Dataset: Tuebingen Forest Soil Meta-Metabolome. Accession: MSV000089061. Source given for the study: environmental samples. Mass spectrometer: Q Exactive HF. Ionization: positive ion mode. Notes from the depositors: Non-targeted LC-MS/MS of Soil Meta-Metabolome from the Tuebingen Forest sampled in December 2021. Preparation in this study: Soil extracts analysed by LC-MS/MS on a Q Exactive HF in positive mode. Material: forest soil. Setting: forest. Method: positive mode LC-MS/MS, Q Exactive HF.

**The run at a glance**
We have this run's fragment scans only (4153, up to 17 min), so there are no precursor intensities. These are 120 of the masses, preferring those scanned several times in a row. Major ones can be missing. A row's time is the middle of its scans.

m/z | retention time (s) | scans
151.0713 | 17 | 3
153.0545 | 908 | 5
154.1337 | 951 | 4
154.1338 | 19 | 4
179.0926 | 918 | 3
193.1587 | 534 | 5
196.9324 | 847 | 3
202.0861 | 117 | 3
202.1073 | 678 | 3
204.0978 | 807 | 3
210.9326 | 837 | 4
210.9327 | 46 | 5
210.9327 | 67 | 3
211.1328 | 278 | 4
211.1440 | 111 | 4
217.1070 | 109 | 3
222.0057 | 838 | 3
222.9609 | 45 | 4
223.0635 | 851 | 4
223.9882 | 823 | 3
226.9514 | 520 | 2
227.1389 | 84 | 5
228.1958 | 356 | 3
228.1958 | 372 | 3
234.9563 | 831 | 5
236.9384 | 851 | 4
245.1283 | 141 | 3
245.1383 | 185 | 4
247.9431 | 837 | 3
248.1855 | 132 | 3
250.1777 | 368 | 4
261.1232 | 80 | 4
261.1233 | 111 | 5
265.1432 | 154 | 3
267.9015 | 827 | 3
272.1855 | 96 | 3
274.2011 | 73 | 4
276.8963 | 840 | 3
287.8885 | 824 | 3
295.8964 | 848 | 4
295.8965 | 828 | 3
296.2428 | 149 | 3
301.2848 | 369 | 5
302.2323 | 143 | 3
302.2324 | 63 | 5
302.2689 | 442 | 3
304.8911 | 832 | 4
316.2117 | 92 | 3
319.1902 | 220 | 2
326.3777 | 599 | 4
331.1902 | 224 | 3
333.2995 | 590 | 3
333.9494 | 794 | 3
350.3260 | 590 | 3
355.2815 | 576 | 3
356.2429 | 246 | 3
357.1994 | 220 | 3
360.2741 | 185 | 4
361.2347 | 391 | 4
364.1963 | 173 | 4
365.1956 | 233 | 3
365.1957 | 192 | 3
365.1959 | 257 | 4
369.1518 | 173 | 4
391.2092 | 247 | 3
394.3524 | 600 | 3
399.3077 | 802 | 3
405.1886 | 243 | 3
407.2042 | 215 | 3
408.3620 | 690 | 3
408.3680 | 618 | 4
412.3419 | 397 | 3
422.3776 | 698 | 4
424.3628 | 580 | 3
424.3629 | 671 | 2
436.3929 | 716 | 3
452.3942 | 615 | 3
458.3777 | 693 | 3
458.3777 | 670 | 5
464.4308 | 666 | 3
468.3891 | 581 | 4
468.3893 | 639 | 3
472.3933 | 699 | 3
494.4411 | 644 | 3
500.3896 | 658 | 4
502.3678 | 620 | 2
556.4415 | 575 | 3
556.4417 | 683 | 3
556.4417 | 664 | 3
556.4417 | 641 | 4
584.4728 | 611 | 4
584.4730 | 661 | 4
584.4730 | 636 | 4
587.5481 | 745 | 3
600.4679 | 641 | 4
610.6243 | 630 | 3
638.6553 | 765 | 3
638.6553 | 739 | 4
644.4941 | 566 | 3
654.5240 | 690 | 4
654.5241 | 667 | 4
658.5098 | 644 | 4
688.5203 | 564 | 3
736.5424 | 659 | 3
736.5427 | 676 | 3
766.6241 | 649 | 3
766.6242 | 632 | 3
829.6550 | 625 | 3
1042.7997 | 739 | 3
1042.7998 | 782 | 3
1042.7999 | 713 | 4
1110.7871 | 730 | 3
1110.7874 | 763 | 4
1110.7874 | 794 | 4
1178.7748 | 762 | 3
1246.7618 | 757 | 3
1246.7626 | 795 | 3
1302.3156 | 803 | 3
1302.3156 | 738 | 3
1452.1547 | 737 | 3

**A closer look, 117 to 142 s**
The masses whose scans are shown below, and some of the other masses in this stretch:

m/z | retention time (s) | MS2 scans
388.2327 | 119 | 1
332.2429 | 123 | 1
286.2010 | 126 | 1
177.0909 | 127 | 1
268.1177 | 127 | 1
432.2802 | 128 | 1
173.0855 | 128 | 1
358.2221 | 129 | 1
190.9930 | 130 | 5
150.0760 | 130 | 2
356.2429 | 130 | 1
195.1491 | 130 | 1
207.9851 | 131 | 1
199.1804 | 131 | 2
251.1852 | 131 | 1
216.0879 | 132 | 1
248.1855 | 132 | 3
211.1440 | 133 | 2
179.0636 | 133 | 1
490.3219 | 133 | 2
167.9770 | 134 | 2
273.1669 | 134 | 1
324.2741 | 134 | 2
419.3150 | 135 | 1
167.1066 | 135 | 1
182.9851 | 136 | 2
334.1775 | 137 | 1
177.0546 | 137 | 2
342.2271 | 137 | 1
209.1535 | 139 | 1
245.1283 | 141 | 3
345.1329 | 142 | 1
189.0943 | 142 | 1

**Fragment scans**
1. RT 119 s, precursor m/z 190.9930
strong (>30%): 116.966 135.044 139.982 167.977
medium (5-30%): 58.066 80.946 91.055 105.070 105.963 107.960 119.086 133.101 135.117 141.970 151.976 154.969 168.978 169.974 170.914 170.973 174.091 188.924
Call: Likely inorganic or metal-containing ion. Estimated probability 0.80.

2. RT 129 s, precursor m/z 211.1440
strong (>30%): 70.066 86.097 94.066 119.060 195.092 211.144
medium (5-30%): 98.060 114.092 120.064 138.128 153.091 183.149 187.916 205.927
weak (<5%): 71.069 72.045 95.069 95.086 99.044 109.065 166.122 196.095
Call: Ion C11H19N2O2+, likely [M+H]+ of C11H18N2O2; structure open. Estimated probability 0.94. Class: Carboxylic acids and derivatives.

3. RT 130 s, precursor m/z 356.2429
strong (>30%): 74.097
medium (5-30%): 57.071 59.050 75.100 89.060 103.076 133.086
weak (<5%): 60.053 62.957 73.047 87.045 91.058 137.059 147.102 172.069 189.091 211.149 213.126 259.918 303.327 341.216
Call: Fragment formulas: 147.102 C7H15O3+, 103.076 C5H11O2+, 59.050 C3H7O+, 57.071 C4H9+. Ion formula C19H34NO5+; adduct and structure open. Estimated probability 0.95.

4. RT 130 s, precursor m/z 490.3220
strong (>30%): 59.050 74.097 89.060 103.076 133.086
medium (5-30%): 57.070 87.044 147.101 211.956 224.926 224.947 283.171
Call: Fragment formulas: 133.086 C6H13O3+, 103.076 C5H11O2+, 89.060 C4H9O2+, 59.050 C3H7O+. Ion formula C21H48NO11+; adduct and structure open. Estimated probability 0.92. Class: Organooxygen compounds.

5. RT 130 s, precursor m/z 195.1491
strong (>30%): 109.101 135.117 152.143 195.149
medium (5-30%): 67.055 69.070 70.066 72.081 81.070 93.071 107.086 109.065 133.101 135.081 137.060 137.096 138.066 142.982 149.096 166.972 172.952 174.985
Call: Neutral losses: HNCO to 152.143. Peaks explained: 152.143 C10H18N+, 135.117 C10H15+. Ion formula probably C11H19N2O+. Estimated probability 0.60.

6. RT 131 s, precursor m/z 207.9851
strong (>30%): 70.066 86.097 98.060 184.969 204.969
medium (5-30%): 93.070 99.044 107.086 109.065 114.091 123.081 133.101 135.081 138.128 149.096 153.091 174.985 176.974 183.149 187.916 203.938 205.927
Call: Not annotated.

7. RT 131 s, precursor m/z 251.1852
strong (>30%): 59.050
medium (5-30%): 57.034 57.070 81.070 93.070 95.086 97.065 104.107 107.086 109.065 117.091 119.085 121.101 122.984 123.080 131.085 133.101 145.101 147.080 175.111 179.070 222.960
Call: Fragments: 119.085 C9H11+, 95.086 C7H11+, 59.050 C3H7O+, 57.034 C3H5O+. Ion formula probably C12H27O5+. Estimated probability 0.60.
Possible structures for C12H26O5 [M+H]+ (probability): 38% Tetrapropylene glycol, CC(O)COC(C)COC(C)COC(C)CO | 62% other

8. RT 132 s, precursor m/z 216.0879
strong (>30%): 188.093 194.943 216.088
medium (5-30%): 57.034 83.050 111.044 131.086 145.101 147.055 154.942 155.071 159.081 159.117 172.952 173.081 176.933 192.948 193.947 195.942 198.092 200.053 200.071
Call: Neutral losses: CO to 188.093. By mass alone: 173.081 C8H13O4+, 159.081 C11H11O+, 155.071 C8H11O3+, 111.044 C6H7O2+, 83.050 C5H7O+.

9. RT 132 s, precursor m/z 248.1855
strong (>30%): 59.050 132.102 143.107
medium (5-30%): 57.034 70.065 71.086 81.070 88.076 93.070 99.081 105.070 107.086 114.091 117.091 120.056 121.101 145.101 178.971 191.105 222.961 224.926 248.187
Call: Peaks explained: 145.101 C11H13+, 143.107 C8H15O2+, 132.102 C6H14NO2+, 114.091 C6H12NO+, 93.070 C7H9+, 59.050 C3H7O+. Ion C12H26NO4+, likely [M+H]+ of C12H25NO4; structure open. Estimated probability 0.88.
Possible structures for C12H25NO4 [M+H]+ (probability): 17% CCCCCC(=O)OCCN(CCO)CCO (in silico) | 83% other

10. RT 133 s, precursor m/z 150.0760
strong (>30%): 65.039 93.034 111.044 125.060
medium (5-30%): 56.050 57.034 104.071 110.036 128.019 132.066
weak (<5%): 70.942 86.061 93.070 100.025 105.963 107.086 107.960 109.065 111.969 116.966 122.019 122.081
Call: Neutral losses: H2O to 132.066. Assigned ions: 132.066 C5H10NO3+, 122.081 C4H12NO3+, 104.071 C4H10NO2+, 86.061 C4H8NO+, 57.034 C3H5O+, 56.050 C3H6N+. Ion C5H12NO4+, likely [M+H]+ of C5H11NO4; structure open. Much of the strong signal is not assigned to this ion.

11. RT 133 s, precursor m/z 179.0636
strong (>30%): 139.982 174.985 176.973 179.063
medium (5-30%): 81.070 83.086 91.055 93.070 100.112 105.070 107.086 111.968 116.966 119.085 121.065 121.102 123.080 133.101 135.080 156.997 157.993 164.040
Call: By mass alone: 105.070 C8H9+, 93.070 C7H9+, 91.055 C7H7+.

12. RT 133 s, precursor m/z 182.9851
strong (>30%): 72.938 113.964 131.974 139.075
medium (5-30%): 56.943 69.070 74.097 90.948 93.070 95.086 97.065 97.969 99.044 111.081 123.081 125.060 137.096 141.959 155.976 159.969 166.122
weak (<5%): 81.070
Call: Likely iron adduct ion: FeC5H7N2O2+. A better scan would help confirm this. Estimated probability 0.92.

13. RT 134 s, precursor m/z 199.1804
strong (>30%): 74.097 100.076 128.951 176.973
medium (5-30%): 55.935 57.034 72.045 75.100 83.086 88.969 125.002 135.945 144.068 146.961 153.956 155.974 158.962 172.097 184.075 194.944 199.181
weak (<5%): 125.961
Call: Ion formula C11H23N2O+; adduct and structure open. A better scan would help confirm this. Much of the strong signal is not assigned to this ion.

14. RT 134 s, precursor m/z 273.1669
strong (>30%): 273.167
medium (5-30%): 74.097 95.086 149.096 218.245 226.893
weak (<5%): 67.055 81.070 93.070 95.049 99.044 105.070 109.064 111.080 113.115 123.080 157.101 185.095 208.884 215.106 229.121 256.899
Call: Ion formula C12H26NaO5+; adduct and structure open. This ion alone may not settle the call.

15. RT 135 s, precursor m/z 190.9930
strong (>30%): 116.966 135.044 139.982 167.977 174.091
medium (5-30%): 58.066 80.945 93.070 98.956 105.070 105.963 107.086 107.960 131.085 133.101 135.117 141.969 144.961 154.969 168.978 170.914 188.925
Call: Likely inorganic or metal-containing ion. Estimated probability 0.80.

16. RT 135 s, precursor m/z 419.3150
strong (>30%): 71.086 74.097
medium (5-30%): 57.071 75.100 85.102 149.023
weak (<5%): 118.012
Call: Fragment formulas: 149.023 C8H5O3+, 71.086 C5H11+, 57.071 C4H9+. Ion formula C26H43O4+; adduct and structure open. Much of the strong signal is not assigned to this ion.

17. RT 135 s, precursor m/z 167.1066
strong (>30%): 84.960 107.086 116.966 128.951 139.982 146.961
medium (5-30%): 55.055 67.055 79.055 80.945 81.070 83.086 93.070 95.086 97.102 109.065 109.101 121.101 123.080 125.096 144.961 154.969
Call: Neutral losses: C2H2O to 125.096, CH2O2 to 121.101, C2H4O2 to 107.086. Fragment formulas: 107.086 C8H11+, 81.070 C6H9+. Ion C10H15O2+, likely [M+H]+ of C10H14O2; structure open. Much of the strong signal is not assigned to this ion.

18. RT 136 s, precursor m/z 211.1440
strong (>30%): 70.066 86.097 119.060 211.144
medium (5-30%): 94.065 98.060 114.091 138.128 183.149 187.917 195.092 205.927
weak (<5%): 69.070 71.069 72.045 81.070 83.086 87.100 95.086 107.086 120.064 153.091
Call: Fragments: 183.149 C10H19N2O+, 138.128 C9H16N+, 114.091 C6H12NO+, 98.060 C5H8NO+, 86.097 C5H12N+, 70.066 C4H8N+. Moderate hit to Cyclo(proline-leucine), CC(C)CC1NC(=O)C2CCCN2C1=O; C11H18N2O2 as [M+H]+. The formula is firmer than the structure. (Organic acids and derivatives / Carboxylic acids and derivatives)

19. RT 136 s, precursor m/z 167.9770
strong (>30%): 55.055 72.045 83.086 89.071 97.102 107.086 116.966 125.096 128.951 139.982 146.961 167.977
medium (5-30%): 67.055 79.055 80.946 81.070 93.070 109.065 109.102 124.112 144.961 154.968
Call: Neutral losses: CO to 139.982.

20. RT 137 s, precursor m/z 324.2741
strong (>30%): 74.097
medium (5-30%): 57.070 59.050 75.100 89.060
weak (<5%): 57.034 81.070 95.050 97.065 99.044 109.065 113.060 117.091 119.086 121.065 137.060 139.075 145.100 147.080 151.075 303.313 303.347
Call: Ion formula probably C16H38NO5+. The call may need more than this one scan. Estimated probability 0.57.

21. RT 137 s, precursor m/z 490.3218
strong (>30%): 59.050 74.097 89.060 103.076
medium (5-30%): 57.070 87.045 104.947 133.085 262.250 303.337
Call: Ion formula C21H48NO11+; adduct and structure open. Estimated probability 0.92. Class: Organooxygen compounds.

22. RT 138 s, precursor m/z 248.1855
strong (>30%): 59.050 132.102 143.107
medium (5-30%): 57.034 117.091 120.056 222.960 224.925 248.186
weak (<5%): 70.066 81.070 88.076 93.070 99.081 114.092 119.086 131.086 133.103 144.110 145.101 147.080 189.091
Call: Fragments: 143.107 C8H15O2+, 132.102 C6H14NO2+, 59.050 C3H7O+. Ion C12H26NO4+, likely [M+H]+ of C12H25NO4; structure open. Estimated probability 0.88.
Possible structures for C12H25NO4 [M+H]+ (probability): 17% CCCCCC(=O)OCCN(CCO)CCO (in silico) | 83% other

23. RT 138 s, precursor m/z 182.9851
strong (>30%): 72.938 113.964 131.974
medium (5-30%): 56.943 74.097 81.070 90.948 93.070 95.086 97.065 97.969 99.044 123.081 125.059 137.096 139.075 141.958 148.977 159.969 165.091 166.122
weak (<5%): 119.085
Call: Likely iron adduct ion: FeC5H7N2O2+. A better scan would help confirm this. Estimated probability 0.92.

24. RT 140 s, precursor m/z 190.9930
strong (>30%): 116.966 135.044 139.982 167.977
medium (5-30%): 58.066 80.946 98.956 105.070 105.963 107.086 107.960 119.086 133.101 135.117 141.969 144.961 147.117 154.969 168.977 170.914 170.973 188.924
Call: Likely inorganic or metal-containing ion. Estimated probability 0.80.

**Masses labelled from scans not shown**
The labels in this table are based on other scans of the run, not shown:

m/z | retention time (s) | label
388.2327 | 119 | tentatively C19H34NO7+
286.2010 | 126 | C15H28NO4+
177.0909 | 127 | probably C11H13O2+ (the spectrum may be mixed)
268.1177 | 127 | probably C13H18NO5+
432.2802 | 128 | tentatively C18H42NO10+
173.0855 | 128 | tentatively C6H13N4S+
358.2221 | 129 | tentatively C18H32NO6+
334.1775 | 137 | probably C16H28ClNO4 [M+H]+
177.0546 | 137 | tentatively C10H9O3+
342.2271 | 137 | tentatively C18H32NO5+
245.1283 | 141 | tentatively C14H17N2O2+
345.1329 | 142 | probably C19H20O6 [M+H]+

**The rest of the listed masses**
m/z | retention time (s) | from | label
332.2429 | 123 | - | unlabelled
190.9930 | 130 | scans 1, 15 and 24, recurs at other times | probably an inorganic or metal-containing ion (perhaps background, or a peak's tail)
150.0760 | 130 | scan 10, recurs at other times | probably C5H11NO4 [M+H]+ (the spectrum may be mixed) (perhaps background, or a peak's tail)
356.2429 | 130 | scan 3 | C19H34NO5+
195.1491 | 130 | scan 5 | tentatively C11H19N2O+
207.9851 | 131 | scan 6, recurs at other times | unlabelled (perhaps background, or a peak's tail)
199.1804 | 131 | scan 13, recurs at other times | probably C11H23N2O+ (the spectrum may be mixed) (perhaps background, or a peak's tail)
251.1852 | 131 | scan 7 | tentatively C12H27O5+
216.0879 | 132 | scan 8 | unlabelled
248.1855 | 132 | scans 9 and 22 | probably C12H25NO4 [M+H]+
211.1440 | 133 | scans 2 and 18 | tentatively Cyclo(proline-leucine) or an isomer, C11H18N2O2 [M+H]+
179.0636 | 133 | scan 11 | unlabelled
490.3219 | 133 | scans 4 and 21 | C21H48NO11+, in a PEG-type series, so probably a contaminant
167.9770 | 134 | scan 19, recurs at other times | unlabelled (perhaps background, or a peak's tail)
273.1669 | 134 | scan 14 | probably C12H26NaO5+
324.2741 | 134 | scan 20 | tentatively C16H38NO5+
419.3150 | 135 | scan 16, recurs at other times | probably C26H43O4+ (the spectrum may be mixed) (perhaps background, or a peak's tail)
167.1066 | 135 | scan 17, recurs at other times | probably C10H14O2 [M+H]+ (the spectrum may be mixed) (perhaps background, or a peak's tail)
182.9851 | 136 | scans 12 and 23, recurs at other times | probably an iron adduct ion (perhaps background, or a peak's tail)
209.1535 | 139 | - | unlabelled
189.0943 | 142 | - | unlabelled